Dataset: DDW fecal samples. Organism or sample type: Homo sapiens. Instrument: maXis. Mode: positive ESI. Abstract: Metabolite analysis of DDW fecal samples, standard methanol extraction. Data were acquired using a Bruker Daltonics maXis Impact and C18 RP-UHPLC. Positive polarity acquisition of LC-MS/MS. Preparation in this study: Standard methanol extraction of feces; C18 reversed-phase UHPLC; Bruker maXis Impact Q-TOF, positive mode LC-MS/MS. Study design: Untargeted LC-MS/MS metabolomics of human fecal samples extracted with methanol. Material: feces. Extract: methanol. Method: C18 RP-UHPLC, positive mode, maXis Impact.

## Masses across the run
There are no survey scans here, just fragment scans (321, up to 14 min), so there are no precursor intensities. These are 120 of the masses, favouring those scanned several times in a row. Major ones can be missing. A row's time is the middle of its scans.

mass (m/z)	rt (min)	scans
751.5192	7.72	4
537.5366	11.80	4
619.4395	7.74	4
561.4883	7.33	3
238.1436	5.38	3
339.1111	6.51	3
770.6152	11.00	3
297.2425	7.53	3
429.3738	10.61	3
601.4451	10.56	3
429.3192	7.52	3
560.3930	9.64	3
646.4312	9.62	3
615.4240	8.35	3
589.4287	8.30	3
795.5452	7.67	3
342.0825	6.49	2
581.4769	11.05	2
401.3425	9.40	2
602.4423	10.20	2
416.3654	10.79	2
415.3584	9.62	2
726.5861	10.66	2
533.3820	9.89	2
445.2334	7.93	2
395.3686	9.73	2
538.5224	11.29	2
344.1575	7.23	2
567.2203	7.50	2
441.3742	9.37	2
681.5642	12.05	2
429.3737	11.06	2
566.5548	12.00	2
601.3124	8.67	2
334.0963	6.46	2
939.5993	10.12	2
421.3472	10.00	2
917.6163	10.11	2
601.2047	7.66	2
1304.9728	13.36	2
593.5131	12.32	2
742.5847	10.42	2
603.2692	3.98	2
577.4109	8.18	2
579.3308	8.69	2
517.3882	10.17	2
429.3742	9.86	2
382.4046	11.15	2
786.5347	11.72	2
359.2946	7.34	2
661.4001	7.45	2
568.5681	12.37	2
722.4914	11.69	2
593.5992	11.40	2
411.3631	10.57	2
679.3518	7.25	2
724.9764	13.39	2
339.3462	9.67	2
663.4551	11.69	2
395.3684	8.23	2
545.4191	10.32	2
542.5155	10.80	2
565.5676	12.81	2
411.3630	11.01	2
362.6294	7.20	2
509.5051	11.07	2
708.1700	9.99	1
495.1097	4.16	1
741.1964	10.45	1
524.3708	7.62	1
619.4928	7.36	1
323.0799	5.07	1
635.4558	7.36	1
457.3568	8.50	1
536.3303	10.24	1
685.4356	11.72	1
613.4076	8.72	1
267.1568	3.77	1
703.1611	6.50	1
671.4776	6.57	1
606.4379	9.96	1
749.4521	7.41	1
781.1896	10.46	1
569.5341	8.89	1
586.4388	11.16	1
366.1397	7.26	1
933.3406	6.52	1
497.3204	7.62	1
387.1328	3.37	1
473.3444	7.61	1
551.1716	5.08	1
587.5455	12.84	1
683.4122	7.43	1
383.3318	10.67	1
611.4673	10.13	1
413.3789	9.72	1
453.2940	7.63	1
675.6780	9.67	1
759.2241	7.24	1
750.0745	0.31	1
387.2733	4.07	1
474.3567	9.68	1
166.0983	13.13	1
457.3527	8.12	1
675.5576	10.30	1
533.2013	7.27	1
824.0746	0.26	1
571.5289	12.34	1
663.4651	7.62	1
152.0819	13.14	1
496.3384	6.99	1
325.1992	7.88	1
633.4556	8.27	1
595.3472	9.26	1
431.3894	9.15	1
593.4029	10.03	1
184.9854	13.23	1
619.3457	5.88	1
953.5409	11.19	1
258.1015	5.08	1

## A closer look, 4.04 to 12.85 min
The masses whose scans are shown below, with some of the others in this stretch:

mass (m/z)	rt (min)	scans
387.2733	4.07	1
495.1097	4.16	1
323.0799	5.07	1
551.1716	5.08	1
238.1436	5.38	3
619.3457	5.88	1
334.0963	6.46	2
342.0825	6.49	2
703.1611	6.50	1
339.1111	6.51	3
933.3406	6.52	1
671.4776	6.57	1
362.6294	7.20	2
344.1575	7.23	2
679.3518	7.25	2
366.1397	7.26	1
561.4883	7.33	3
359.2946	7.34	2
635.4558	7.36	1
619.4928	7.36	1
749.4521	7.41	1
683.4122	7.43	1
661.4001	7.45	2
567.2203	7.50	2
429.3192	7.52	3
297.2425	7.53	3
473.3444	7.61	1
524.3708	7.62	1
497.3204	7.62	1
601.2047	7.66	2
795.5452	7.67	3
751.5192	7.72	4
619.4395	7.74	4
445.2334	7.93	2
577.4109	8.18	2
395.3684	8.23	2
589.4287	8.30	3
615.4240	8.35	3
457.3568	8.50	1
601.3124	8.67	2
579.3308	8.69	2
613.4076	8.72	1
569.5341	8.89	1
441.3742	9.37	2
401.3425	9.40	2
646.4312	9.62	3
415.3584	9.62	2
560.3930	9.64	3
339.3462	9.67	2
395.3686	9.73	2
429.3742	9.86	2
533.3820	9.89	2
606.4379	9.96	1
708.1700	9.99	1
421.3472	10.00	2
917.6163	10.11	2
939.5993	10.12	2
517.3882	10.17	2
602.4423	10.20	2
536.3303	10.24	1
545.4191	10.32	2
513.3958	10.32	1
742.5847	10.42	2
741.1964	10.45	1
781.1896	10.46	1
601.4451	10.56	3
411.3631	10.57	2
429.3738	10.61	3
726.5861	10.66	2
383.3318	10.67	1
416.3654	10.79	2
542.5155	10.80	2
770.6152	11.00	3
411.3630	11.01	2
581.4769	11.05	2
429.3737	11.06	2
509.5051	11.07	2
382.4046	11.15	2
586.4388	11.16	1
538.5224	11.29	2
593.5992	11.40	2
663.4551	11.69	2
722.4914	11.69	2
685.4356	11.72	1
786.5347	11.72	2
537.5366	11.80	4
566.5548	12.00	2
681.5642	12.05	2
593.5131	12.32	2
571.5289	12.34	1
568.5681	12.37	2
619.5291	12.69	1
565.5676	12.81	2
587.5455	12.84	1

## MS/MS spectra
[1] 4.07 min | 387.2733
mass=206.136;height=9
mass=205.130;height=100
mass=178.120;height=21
Composition C20H36N4NaO2+; not identified further. Confidence 0.98.
Fragment ions:
- 178.120: C9H17NNaO+
- 205.130: C10H18N2NaO+

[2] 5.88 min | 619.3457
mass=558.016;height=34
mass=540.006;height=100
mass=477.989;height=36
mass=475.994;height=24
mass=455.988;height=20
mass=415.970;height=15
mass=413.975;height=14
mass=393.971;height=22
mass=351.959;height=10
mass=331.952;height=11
Tentative composition C33H48N4NaO6+. This ion alone may not settle the call. Much of the strong signal is not assigned to this ion.

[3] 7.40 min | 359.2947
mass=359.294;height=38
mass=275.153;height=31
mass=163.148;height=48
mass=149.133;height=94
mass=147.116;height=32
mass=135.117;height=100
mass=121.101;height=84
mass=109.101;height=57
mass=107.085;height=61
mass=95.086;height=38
Composition C24H39O2+; not identified further. Confidence 1.00. Likely class: Steroids and steroid derivatives.
Fragment ions:
- 95.086: C7H11+
- 107.085: C8H11+
- 109.101: C8H13+
- 121.101: C9H13+
- 135.117: C10H15+
- 147.116: C11H15+
- 149.133: C11H17+
- 163.148: C12H19+
- 359.294: C24H39O2+ (precursor)

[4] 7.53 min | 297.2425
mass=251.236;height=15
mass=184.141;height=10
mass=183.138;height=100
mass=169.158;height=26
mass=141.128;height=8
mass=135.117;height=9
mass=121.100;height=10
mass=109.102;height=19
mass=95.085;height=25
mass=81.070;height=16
C18H33O3+; most likely C18H32O3 as [M+H]+. No structure assigned. Confidence 0.86.
Fragment ions:
- 81.070: C6H9+
- 95.085: C7H11+
- 109.102: C8H13+
- 135.117: C10H15+
- 141.128: C9H17O+
- 169.158: C11H21O+
- 183.138: C11H19O2+

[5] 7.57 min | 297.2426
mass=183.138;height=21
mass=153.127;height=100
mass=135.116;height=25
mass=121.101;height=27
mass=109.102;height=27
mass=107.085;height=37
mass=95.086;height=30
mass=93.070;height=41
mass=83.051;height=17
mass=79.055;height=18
Composition C18H33O3+; not identified further. Confidence 1.00.
Fragment ions:
- 79.055: C6H7+
- 93.070: C7H9+
- 95.086: C7H11+
- 107.085: C8H11+
- 109.102: C8H13+
- 121.101: C9H13+
- 153.127: C10H17O+
- 183.138: C11H19O2+

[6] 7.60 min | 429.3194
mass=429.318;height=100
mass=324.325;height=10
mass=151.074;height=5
Tentative composition C22H46NaO6+. A better scan would help confirm this.

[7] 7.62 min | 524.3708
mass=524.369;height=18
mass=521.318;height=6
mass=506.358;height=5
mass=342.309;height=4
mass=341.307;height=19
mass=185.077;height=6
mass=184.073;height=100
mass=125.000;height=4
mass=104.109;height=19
[M+H]+ of LPC 18:0, C26H54NO7P (rule-based lipid annotation).
Fragment ions:
- 125.000: C2H6O4P+
- 184.073: C5H15NO4P+
- 341.307: C21H41O3+
- 506.358: C26H53NO6P+ (H2O lost)
- 524.369: C26H55NO7P+ (precursor)

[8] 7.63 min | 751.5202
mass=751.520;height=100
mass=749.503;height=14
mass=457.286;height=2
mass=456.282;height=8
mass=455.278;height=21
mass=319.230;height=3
Candidate ion formulas, none certain: C43H77O6P2+, score 0.09.

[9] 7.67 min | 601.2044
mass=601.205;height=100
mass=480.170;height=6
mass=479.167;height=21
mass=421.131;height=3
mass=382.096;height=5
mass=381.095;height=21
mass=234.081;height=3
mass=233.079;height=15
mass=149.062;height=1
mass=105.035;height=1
Tentative composition C32H34NaO10+. Confidence 0.71. Likely class: Benzene and substituted derivatives. This ion alone may not settle the call.
Fragment ions:
- 105.035: C7H5O+
- 233.079: C11H14NaO4+
- 381.095: C19H18NaO7+
- 421.131: C24H21O7+
- 479.167: C25H28NaO8+
- 601.205: C32H34NaO10+ (precursor)

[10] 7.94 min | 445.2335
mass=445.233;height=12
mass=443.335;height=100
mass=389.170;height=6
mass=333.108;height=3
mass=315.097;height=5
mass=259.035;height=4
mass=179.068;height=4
Tentative composition C20H39NaO7P+. Much of the strong signal is not assigned to this ion.

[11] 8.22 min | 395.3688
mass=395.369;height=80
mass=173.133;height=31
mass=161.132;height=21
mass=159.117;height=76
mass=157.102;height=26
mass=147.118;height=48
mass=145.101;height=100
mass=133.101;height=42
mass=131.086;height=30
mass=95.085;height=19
C29H47+; most likely C29H50O2 as [M+H-2H2O]+. No structure assigned. Confidence 0.89. Likely class: Steroids and steroid derivatives.
Fragment ions:
- 95.085: C7H11+
- 131.086: C10H11+
- 133.101: C10H13+
- 145.101: C11H13+
- 147.118: C11H15+
- 157.102: C12H13+
- 159.117: C12H15+
- 161.132: C12H17+
- 173.133: C13H17+
- 395.369: C29H47+ (precursor)
Possible structures for C29H50O2 [M+H-2H2O]+ (probability):
- 0.11 Ikshusterol, CCC(CCC(C)C1CCC2C3C(O)C=C4CC(O)CCC4(C)C3CCC12C)C(C)C
- 0.89 none of these

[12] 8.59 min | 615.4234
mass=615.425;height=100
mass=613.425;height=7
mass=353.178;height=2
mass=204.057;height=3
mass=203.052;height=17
Tentative composition C35H60NaO7+. Confidence 0.61. Likely class: Steroids and steroid derivatives.
Fragment ions:
- 203.052: C6H12NaO6+
- 615.425: C35H60NaO7+ (precursor)
Possible structures for C35H60O7 [M+Na]+ (probability):
- 0.12 CCC(CCC(C)C1CCC2C3C(O)C=C4CC(OC5OC(CO)C(O)C(O)C5O)CCC4(C)C3CCC12C)C(C)C
- 0.88 none of these

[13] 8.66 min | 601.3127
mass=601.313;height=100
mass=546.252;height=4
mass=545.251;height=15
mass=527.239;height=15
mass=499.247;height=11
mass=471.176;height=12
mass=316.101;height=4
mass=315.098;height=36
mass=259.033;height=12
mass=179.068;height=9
C28H51NaO10P+; most likely C28H51O10P as [M+Na]+. No structure assigned. Confidence 0.85.
Fragment ions:
- 179.068: C8H12NaO3+
- 259.033: C8H13NaO6P+
- 315.098: C12H21NaO6P+
- 471.176: C20H33NaO9P+
- 527.239: C24H41NaO9P+ (C4H10O lost)
- 545.251: C24H43NaO10P+ (C4H8 lost)
- 601.313: C28H51NaO10P+ (precursor)

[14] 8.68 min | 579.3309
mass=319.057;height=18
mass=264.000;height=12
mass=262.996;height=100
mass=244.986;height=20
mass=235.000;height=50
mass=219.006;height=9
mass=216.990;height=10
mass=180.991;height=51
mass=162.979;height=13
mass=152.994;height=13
Comes out with scan 13, and the two masses fit one molecule, C28H51O10P, as [M+Na]+ there and [M+H]+ here. So this ion is probably C28H52O10P+.
Fragment ions:
- 152.994: C3H6O5P+
- 162.979: C4H4O5P+
- 180.991: C4H6O6P+
- 216.990: C7H6O6P+
- 219.006: C7H8O6P+
- 235.000: C7H8O7P+
- 244.986: C8H6O7P+
- 262.996: C8H8O8P+

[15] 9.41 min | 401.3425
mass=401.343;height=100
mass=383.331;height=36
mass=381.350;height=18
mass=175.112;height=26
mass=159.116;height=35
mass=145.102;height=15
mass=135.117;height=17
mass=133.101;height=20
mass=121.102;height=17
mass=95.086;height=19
C27H45O2+; most likely C27H44O2 as [M+H]+. No structure assigned. Confidence 0.85.
Fragment ions:
- 95.086: C7H11+
- 121.102: C9H13+
- 133.101: C10H13+
- 135.117: C10H15+
- 145.102: C11H13+
- 175.112: C12H15O+
- 383.331: C27H43O+ (H2O lost)
- 401.343: C27H45O2+ (precursor)
Possible structures for C27H44O2 [M+H]+ (probability):
- 0.39 7-Oxocholesterol, CC(C)CCCC(C)C1CCC2C3C(=O)C=C4CC(O)CCC4(C)C3CCC12C
- 0.11 CC(CO)CCCC(C)C1CCC2C3=CC(=O)C4CCCCC4(C)C3CCC21C
- 0.08 cholesta-5,7-dien-3beta,25-diol, CC(CCCC(C)(C)O)C1CCC2C3=CC=C4CC(O)CCC4(C)C3CCC21C
- 0.08 CC(C)CCCC(C)C1CCC2C3C(C=O)=C4CC(O)CCC4(C)C3CCC12C
- 0.04 CC(CO)CCCC(C)C1CCC2C3C(=O)C=C4CCCCC4(C)C3CCC12C
- 0.30 none of these

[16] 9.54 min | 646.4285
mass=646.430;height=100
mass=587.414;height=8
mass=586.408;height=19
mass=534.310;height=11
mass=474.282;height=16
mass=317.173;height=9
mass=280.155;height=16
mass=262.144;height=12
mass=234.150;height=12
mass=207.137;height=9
C35H61NNaO8+; most likely C35H61NO8 as [M+Na]+. No structure assigned. A better scan would help confirm this. Confidence 0.73.
Fragment ions:
- 207.137: C11H20NaO2+
- 234.150: C14H20NO2+
- 262.144: C15H20NO3+
- 280.155: C15H22NO4+
- 317.173: C17H26NaO4+
- 474.282: C25H41NNaO6+
- 586.408: C33H57NNaO6+ (C2H4O2 lost)
- 587.414: C33H58NNaO6+•
- 646.430: C35H61NNaO8+ (precursor)

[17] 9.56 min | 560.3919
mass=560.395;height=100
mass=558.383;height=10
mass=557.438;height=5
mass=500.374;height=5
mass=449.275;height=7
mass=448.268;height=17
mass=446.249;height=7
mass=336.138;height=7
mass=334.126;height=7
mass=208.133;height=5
C31H55NNaO6+; most likely C31H55NO6 as [M+Na]+. No structure assigned. A better scan would help confirm this. Confidence 0.77.
Fragment ions:
- 208.133: C12H18NO2+
- 334.126: C15H21NNaO6+
- 448.268: C23H39NNaO6+
- 449.275: C23H40NNaO6+•
- 560.395: C31H55NNaO6+ (precursor)

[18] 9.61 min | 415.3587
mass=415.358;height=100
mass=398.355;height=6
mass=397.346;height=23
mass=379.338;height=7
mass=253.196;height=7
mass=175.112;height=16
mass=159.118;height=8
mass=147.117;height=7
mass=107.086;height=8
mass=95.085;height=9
Composition C28H47O2+; not identified further. Confidence 0.97. Likely class: Steroids and steroid derivatives. A better scan would help confirm this.
Fragment ions:
- 95.085: C7H11+
- 107.086: C8H11+
- 147.117: C11H15+
- 159.118: C12H15+
- 175.112: C12H15O+
- 379.338: C28H43+ (2 H2O lost)
- 397.346: C28H45O+ (H2O lost)
- 398.355: C28H46O+•
- 415.358: C28H47O2+ (precursor)
Possible structures for C28H46O2 [M+H]+ (probability):
- 0.26 CC(C)C(C)CCC(C)C1CCC2C3C(C=O)=C4CC(O)CCC4(C)C3CCC12C
- 0.16 C=C1C(=CC=C2CCCC3(C)C2CCC3C(C)CCC(C)C(C)C)CC(O)CC1O
- 0.08 7-Ketocampesterol, CC(C)C(C)CCC(C)C1CCC2C3C(=O)C=C4CC(O)CCC4(C)C3CCC12C
- 0.06 CC(CCCC(C)(C)C)C1CCC2C3C(=O)C=C4CC(O)CCC4(C)C3CCC12C
- 0.44 none of these

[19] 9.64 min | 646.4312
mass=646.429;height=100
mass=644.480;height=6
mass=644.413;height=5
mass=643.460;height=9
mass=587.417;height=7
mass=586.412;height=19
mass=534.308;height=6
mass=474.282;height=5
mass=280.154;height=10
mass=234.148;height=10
C35H61NNaO8+; most likely C35H61NO8 as [M+Na]+. No structure assigned. A better scan would help confirm this. Confidence 0.74.
Fragment ions:
- 474.282: C25H41NNaO6+
- 534.308: C27H45NNaO8+
- 646.429: C35H61NNaO8+ (precursor)

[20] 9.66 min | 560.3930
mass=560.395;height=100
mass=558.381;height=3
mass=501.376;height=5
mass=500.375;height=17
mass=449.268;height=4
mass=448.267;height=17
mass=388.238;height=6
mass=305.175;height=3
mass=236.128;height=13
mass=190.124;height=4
C31H55NNaO6+; most likely C31H55NO6 as [M+Na]+. No structure assigned. Confidence 0.81.
Fragment ions:
- 190.124: C12H16NO+
- 448.267: C23H39NNaO6+
- 560.395: C31H55NNaO6+ (precursor)

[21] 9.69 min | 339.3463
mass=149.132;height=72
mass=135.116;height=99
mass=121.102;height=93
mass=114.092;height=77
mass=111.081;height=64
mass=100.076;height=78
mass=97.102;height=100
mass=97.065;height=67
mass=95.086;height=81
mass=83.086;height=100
Small ions: 121.102 C9H13+, 114.092 C6H12NO+, 97.102 C7H13+, 95.086 C7H11+, 83.086 C6H11+.

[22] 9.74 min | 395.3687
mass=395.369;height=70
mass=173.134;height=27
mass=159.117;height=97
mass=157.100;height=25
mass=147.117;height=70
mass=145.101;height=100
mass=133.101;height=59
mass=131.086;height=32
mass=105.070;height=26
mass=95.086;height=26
Tentative composition C29H47+. Confidence 0.88. Likely class: Steroids and steroid derivatives.
Fragment ions:
- 95.086: C7H11+
- 105.070: C8H9+
- 131.086: C10H11+
- 133.101: C10H13+
- 145.101: C11H13+
- 147.117: C11H15+
- 159.117: C12H15+
- 173.134: C13H17+
- 395.369: C29H47+ (precursor)
Possible structures (probability):
- 0.19 Ikshusterol, CCC(CCC(C)C1CCC2C3C(O)C=C4CC(O)CCC4(C)C3CCC12C)C(C)C as [M+H-2H2O]+
- 0.04 Stigmast-4-ene-3,6-diol, CCC(CCC(C)C1CCC2C3CC(O)C4=CC(O)CCC4(C)C3CCC12C)C(C)C as [M+H-2H2O]+
- 0.04 CCC(CCC(C)C1CCC2C3C=CC4=CC=CCC4(C)C3CCC12C)C(C)C as [M+H]+
- 0.73 none of these

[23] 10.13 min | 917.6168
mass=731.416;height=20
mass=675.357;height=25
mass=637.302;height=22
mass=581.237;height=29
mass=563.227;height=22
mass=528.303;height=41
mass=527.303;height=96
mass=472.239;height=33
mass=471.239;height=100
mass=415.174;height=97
[M+H]+ of C56H84O10; best candidate, uncertain: CC(C)(C)c1cc(CCC(=O)OCC(CO)(COC(=O)CCc2cc(C(C)(C)C)c(O)c(C(C)(C)C)c2)COC(=O)CCc2cc(C(C)(C)C)c(O)c(C(C)(C)C)c2)cc(C(C)(C)C)c1O. A better scan would help confirm this. Confidence 0.60.
Fragment ions:
- 415.174: C23H27O7+
- 471.239: C27H35O7+
- 527.303: C31H43O7+
- 563.227: C32H35O9+
- 581.237: C32H37O10+
- 637.302: C36H45O10+
- 675.357: C40H51O9+
- 731.416: C44H59O9+
Possible structures for C56H84O10 [M+H]+ (probability):
- 0.60 CC(C)(C)c1cc(CCC(=O)OCC(CO)(COC(=O)CCc2cc(C(C)(C)C)c(O)c(C(C)(C)C)c2)COC(=O)CCc2cc(C(C)(C)C)c(O)c(C(C)(C)C)c2)cc(C(C)(C)C)c1O
- 0.40 none of these

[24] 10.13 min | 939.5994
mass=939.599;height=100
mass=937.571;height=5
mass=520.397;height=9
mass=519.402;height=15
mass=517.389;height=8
Comes out with scan 23, and the two masses fit one molecule, C56H84O10, as [M+H]+ there and [M+Na]+ here. [M+Na]+ of C56H84O10; best candidate, uncertain: CC(C)(C)c1cc(CCC(=O)OCC(CO)(COC(=O)CCc2cc(C(C)(C)C)c(O)c(C(C)(C)C)c2)COC(=O)CCc2cc(C(C)(C)C)c(O)c(C(C)(C)C)c2)cc(C(C)(C)C)c1O. This ion alone may not settle the call. Confidence 0.52.

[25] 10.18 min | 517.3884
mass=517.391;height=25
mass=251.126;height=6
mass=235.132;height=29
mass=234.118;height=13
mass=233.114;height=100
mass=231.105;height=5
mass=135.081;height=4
C30H54NaO5+; most likely C30H54O5 as [M+Na]+. No structure assigned. Confidence 0.88.
Fragment ions:
- 135.081: C9H11O+
- 233.114: C12H18NaO3+
- 251.126: C12H20NaO4+
- 517.391: C30H54NaO5+ (precursor)

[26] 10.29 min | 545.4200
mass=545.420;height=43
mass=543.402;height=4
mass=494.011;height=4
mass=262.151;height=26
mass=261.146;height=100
C32H58NaO5+; most likely C32H58O5 as [M+Na]+. No structure assigned. Confidence 0.88.
Fragment ions:
- 261.146: C14H22NaO3+
- 545.420: C32H58NaO5+ (precursor)
Possible structures for C32H58O5 [M+Na]+ (probability):
- 0.04 CCCCCCCCCCCCCCCCCC(=O)OC1CCC(C)C23OC(C)C(CC(O)C12C)C3O (in silico)
- 0.03 CCCCCCCCCCCCCCCCCC(=O)OC1CCC(O)C2CC(=O)OC(C)CCCCC12 (in silico)
- 0.03 CCCCCCCCCCCCCCCCCOC1OC2OC3(C)CCC4C(C)CCC(C1C)C24OO3 (in silico)
- 0.90 none of these

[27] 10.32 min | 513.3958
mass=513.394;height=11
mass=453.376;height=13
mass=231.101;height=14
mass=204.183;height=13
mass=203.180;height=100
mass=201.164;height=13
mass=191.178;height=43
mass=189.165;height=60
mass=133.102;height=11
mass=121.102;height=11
Composition C33H53O4+; not identified further. Confidence 1.00. Likely class: Prenol lipids.
Fragment ions:
- 121.102: C9H13+
- 133.102: C10H13+
- 189.165: C14H21+
- 201.164: C15H21+
- 203.180: C15H23+
- 231.101: C14H15O3+
- 453.376: C31H49O2+ (C2H4O2 lost)
- 513.394: C33H53O4+ (precursor)

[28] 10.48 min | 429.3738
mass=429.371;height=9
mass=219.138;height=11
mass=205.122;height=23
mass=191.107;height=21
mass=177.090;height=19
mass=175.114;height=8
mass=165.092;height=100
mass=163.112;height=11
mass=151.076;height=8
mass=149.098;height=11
Tentative composition C29H49O2+. Confidence 0.58.
Fragment ions:
- 151.076: C9H11O2+
- 163.112: C11H15O+
- 165.092: C10H13O2+
- 191.107: C12H15O2+
- 205.122: C13H17O2+
- 219.138: C14H19O2+
- 429.371: C29H49O2+ (precursor)

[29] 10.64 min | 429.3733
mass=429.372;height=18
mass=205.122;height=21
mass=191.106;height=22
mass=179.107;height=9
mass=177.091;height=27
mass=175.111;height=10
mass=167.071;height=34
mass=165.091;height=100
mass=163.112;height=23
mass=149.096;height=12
Tentative composition C29H49O2+. Confidence 0.58.
Fragment ions:
- 149.096: C10H13O+
- 163.112: C11H15O+
- 165.091: C10H13O2+
- 175.111: C12H15O+
- 177.091: C11H13O2+
- 179.107: C11H15O2+
- 205.122: C13H17O2+
- 429.372: C29H49O2+ (precursor)

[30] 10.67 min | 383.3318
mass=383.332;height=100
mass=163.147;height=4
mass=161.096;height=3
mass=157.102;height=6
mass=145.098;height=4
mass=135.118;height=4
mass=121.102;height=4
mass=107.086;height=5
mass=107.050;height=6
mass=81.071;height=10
Composition C27H43O+; not identified further. Confidence 1.00. Likely class: Steroids and steroid derivatives.
Fragment ions:
- 81.071: C6H9+
- 107.050: C7H7O+
- 107.086: C8H11+
- 121.102: C9H13+
- 135.118: C10H15+
- 157.102: C12H13+
- 161.096: C11H13O+
- 383.332: C27H43O+ (precursor)
Possible structures for C27H42O [M+H]+ (probability):
- 0.30 3,5-cholestadien-7-one, CC(C)CCCC(C)C1CCC2C3C(=O)C=C4C=CCCC4(C)C3CCC12C
- 0.27 CC(C)CCCC(C)C1CCC2C3=CC=C4CC(=O)CCC4(C)C3CCC21C
- 0.43 none of these

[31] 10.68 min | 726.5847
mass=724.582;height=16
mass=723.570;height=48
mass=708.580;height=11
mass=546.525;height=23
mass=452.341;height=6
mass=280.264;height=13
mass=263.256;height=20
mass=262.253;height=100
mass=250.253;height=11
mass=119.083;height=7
A weak lead: HexCer 36:2;O2, C42H79NO8, [M+H]+. Confidence 0.62.
Fragment ions:
- 250.253: C17H32N+
- 262.253: C18H32N+
- 280.264: C18H34NO+
- 452.341: C26H46NO5+
- 546.525: C36H68NO2+
- 708.580: C42H78NO7+ (H2O lost)

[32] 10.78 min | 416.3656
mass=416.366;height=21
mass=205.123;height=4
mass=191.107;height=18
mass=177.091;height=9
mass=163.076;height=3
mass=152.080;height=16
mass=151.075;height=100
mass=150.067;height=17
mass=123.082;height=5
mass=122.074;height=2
Candidate ion formulas, none certain: C26H46N3O+, score 0.14.

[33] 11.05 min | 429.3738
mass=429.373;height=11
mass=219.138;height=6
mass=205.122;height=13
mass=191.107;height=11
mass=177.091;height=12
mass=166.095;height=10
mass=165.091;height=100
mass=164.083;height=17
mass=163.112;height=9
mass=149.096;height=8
C29H49O2+; most likely C29H48O2 as [M+H]+. No structure assigned. Confidence 0.74. Likely class: Prenol lipids.
Fragment ions:
- 149.096: C10H13O+
- 163.112: C11H15O+
- 164.083: C10H12O2+•
- 165.091: C10H13O2+
- 177.091: C11H13O2+
- 191.107: C12H15O2+
- 205.122: C13H17O2+
- 219.138: C14H19O2+
- 429.373: C29H49O2+ (precursor)

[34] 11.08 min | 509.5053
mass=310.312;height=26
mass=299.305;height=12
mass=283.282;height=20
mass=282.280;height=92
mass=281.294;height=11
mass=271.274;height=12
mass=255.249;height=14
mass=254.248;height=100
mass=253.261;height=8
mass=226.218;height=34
Tentatively N-[2-(tetradecanoylamino)ethyl]hexadecanamide, CCCCCCCCCCCCCCCC(=O)NCCNC(=O)CCCCCCCCCCCCC or a related isomer (C32H64N2O2, [M+H]+). Confidence 0.50. Likely class: Fatty Acyls.
Fragment ions:
- 226.218: C14H28NO+
- 254.248: C16H32NO+
- 271.274: C16H35N2O+
- 281.294: C18H37N2+
- 282.280: C18H36NO+
- 299.305: C18H39N2O+
- 310.312: C20H40NO+

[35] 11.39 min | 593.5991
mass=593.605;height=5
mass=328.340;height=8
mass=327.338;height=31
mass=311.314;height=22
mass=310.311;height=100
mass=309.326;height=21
[M+H]+ of C38H76N2O2; probably CCCCCCCCCCCCCCCCCC(=O)NCCNC(=O)CCCCCCCCCCCCCCCCC or a near isomer. Confidence 0.75. Likely class: Fatty Acyls.
Fragment ions:
- 309.326: C20H41N2+
- 310.311: C20H40NO+
- 327.338: C20H43N2O+
- 593.605: C38H77N2O2+ (precursor)

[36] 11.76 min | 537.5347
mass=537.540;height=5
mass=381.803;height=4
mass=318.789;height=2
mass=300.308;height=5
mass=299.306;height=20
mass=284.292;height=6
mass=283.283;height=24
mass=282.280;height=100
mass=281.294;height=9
Tentatively N-[2-(hexadecanoylamino)ethyl]hexadecanamide, CCCCCCCCCCCCCCCC(=O)NCCNC(=O)CCCCCCCCCCCCCCC or a related isomer (C34H68N2O2, [M+H]+). A better scan would help confirm this. Confidence 0.53.
Fragment ions:
- 282.280: C18H36NO+
- 299.306: C18H39N2O+
- 537.540: C34H69N2O2+ (precursor)

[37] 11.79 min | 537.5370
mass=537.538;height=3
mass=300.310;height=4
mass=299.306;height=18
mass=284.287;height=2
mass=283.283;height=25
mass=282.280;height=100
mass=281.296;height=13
Tentatively N-[2-(hexadecanoylamino)ethyl]hexadecanamide, CCCCCCCCCCCCCCCC(=O)NCCNC(=O)CCCCCCCCCCCCCCC or a related isomer (C34H68N2O2, [M+H]+). Confidence 0.68. Likely class: Fatty Acyls.
Fragment ions:
- 281.296: C18H37N2+
- 282.280: C18H36NO+
- 299.306: C18H39N2O+
- 537.538: C34H69N2O2+ (precursor)

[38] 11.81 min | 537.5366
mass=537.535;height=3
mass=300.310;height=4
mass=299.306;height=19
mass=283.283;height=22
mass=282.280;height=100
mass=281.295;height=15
Tentatively N-[2-(hexadecanoylamino)ethyl]hexadecanamide, CCCCCCCCCCCCCCCC(=O)NCCNC(=O)CCCCCCCCCCCCCCC or a related isomer (C34H68N2O2, [M+H]+). Confidence 0.68. Likely class: Fatty Acyls.
Fragment ions:
- 281.295: C18H37N2+
- 282.280: C18H36NO+
- 299.306: C18H39N2O+
- 537.535: C34H69N2O2+ (precursor)

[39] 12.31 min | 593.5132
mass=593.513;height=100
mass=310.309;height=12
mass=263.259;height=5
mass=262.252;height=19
Composition C35H70NaO5+; not identified further. This ion alone may not settle the call.

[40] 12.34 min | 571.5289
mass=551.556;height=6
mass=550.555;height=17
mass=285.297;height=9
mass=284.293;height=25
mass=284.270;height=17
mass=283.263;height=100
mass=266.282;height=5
Tentatively 2-[2-(2-tridecoxyethoxy)ethoxy]ethyl hexadecanoate, CCCCCCCCCCCCCCCC(=O)OCCOCCOCCOCCCCCCCCCCCCC or a related isomer (C35H70O5, [M+H]+). Confidence 0.70.
Fragment ions:
- 283.263: C18H35O2+

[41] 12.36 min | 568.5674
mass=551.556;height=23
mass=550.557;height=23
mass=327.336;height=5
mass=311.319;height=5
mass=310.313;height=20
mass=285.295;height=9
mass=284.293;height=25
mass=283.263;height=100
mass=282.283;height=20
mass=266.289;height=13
Likely the lipid Cer 36:0;O2 (C36H73NO3, [M+H]+). A better scan would help confirm this. Confidence 0.83.
Fragment ions:
- 283.263: C18H35O2+
- 310.313: C20H40NO+
- 550.557: C36H72NO2+ (H2O lost)

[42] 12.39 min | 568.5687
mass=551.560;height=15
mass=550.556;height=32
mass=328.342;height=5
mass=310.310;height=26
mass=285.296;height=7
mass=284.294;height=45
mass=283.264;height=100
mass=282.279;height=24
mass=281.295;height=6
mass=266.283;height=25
Composition C36H74NO3+; not identified further. Confidence 0.97.
Fragment ions:
- 266.283: C18H36N+
- 282.279: C18H36NO+
- 283.264: C18H35O2+
- 284.294: C18H38NO+
- 310.310: C20H40NO+
- 550.556: C36H72NO2+ (H2O lost)

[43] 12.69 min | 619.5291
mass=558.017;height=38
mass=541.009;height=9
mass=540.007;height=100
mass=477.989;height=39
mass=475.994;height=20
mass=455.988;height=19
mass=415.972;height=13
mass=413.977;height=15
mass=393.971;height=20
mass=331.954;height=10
Composition C39H71O5+; not identified further. Much of the strong signal is not assigned to this ion.

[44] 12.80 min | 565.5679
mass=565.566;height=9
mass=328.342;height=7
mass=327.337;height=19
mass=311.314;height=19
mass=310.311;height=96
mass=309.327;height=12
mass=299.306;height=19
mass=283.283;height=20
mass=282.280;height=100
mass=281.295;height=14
[M+H]+ of C36H72N2O2; probably N-[2-(hexadecanoylamino)ethyl]octadecanamide, CCCCCCCCCCCCCCCCCC(=O)NCCNC(=O)CCCCCCCCCCCCCCC or a near isomer. Confidence 0.73. Likely class: Fatty Acyls.
Fragment ions:
- 281.295: C18H37N2+
- 282.280: C18H36NO+
- 299.306: C18H39N2O+
- 309.327: C20H41N2+
- 310.311: C20H40NO+
- 327.337: C20H43N2O+
- 565.566: C36H73N2O2+ (precursor)

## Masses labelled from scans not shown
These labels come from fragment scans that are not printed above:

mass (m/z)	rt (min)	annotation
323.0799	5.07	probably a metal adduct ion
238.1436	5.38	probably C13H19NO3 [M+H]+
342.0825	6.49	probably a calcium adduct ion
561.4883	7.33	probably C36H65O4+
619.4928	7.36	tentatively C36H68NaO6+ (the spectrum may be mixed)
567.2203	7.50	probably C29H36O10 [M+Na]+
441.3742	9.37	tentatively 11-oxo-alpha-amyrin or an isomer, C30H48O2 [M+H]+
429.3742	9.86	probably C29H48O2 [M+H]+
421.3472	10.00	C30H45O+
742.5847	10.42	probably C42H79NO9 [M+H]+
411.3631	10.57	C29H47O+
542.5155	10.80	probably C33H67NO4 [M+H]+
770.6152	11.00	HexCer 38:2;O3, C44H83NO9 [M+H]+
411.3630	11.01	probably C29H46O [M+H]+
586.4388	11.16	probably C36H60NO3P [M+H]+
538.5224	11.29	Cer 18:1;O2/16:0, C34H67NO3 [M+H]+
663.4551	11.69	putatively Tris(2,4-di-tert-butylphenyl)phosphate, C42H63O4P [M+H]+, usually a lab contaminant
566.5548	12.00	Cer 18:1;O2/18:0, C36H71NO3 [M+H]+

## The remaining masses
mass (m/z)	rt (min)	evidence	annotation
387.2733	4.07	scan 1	C20H36N4NaO2+
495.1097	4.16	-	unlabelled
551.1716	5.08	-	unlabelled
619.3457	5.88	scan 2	tentatively C33H48N4NaO6+ (the spectrum may be mixed)
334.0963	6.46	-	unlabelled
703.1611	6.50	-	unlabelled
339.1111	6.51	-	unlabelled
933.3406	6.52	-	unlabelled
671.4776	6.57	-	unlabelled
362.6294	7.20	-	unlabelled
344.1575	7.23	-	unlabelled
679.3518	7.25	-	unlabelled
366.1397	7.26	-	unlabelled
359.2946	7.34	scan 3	C24H39O2+
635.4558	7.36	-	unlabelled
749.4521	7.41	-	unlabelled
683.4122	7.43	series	likely a PEG-type polymer or detergent, one of a series with steps of C2H4O
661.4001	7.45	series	likely a PEG-type polymer or detergent, one of a series with steps of C2H4O
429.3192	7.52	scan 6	tentatively C22H46NaO6+
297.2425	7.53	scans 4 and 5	probably C18H32O3 [M+H]+
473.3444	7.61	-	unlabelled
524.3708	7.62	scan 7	LPC 18:0, C26H54NO7P [M+H]+
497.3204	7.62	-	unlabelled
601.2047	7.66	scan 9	tentatively C32H34NaO10+
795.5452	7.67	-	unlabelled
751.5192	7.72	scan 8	unlabelled
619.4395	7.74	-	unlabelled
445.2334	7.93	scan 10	tentatively C20H39NaO7P+ (the spectrum may be mixed)
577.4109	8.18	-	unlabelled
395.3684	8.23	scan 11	probably C29H50O2 [M+H-2H2O]+
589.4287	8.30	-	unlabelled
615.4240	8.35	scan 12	tentatively C35H60NaO7+
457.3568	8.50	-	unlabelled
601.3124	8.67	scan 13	probably C28H51O10P [M+Na]+
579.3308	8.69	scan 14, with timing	probably [M+H]+ of the molecule that gives 601.3124 (C28H51O10P)
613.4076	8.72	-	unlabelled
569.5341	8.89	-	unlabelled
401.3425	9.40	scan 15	probably C27H44O2 [M+H]+
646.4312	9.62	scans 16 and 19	probably C35H61NO8 [M+Na]+
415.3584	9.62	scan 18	probably C28H47O2+
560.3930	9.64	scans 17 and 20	probably C31H55NO6 [M+Na]+
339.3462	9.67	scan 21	unlabelled
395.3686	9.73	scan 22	tentatively C29H47+
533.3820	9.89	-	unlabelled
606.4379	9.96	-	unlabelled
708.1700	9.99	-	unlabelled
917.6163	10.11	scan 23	tentatively CC(C)(C)c1cc(CCC(=O)OCC(CO)(COC(=O)CCc2cc(C(C)(C)C)c(O)c(C(C)(C)C)c2)COC(=O)CCc2cc(C(C)(C)C)c(O)c(C(C)(C)C)c2)cc(C(C)(C)C)c1O, C56H84O10 [M+H]+, usually a lab contaminant
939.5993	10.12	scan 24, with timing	probably [M+Na]+ of the molecule that gives 917.6163 (C56H84O10), usually a lab contaminant
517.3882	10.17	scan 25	probably C30H54O5 [M+Na]+
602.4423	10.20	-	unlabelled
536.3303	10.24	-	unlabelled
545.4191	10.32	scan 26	probably C32H58O5 [M+Na]+
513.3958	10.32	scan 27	C33H53O4+
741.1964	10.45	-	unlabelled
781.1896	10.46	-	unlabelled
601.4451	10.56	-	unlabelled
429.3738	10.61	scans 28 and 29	tentatively C29H49O2+
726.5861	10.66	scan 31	tentatively HexCer 36:2;O2, C42H79NO8 [M+H]+
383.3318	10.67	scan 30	C27H43O+
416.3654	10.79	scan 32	unlabelled
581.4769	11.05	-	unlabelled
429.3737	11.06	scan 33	probably C29H48O2 [M+H]+
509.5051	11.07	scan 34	tentatively N-[2-(tetradecanoylamino)ethyl]hexadecanamide or an isomer, C32H64N2O2 [M+H]+, usually a lab contaminant
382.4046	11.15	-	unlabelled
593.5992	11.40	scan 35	likely CCCCCCCCCCCCCCCCCC(=O)NCCNC(=O)CCCCCCCCCCCCCCCCC or an isomer, C38H76N2O2 [M+H]+, usually a lab contaminant
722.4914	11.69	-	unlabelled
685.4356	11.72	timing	probably [M+Na]+ of the molecule that gives 663.4551 (putatively Tris(2,4-di-tert-butylphenyl)phosphate), usually a lab contaminant
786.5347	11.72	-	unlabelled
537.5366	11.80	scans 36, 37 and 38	tentatively N-[2-(hexadecanoylamino)ethyl]hexadecanamide or an isomer, C34H68N2O2 [M+H]+, usually a lab contaminant
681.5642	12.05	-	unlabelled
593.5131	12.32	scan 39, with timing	probably [M+Na]+ of the molecule that gives 571.5289 (C35H70O5), usually a lab contaminant
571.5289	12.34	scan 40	tentatively 2-[2-(2-tridecoxyethoxy)ethoxy]ethyl hexadecanoate or an isomer, C35H70O5 [M+H]+, usually a lab contaminant
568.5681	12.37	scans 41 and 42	likely Cer 36:0;O2, C36H73NO3 [M+H]+
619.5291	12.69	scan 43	probably C39H71O5+ (the spectrum may be mixed)
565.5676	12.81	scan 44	likely N-[2-(hexadecanoylamino)ethyl]octadecanamide or an isomer, C36H72N2O2 [M+H]+, usually a lab contaminant
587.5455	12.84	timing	probably [M+Na]+ of the molecule that gives 565.5676 (likely N-[2-(hexadecanoylamino)ethyl]octadecanamide or an isomer), usually a lab contaminant

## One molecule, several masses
- At 8.67 min, 2 masses probably come from one molecule, C28H51O10P: 601.3124 [M+Na]+ and 579.3308 [M+H]+.
- At 10.11 min, 2 masses probably come from one molecule, tentatively CC(C)(C)c1cc(CCC(=O)OCC(CO)(COC(=O)CCc2cc(C(C)(C)C)c(O)c(C(C)(C)C)c2)COC(=O)CCc2cc(C(C)(C)C)c(O)c(C(C)(C)C)c2)cc(C(C)(C)C)c1O (C56H84O10), usually a lab contaminant: 917.6163 [M+H]+ and 939.5993 [M+Na]+.
- At 11.69 min, 2 masses probably come from one molecule, putatively Tris(2,4-di-tert-butylphenyl)phosphate (C42H63O4P), usually a lab contaminant: 663.4551 [M+H]+ and 685.4356 [M+Na]+.
- At 12.34 min, 2 masses probably come from one molecule, tentatively 2-[2-(2-tridecoxyethoxy)ethoxy]ethyl hexadecanoate or an isomer (C35H70O5), usually a lab contaminant: 571.5289 [M+H]+ and 593.5131 [M+Na]+.
- At 12.81 min, 2 masses probably come from one molecule, likely N-[2-(hexadecanoylamino)ethyl]octadecanamide or an isomer (C36H72N2O2), usually a lab contaminant: 565.5676 [M+H]+ and 587.5455 [M+Na]+.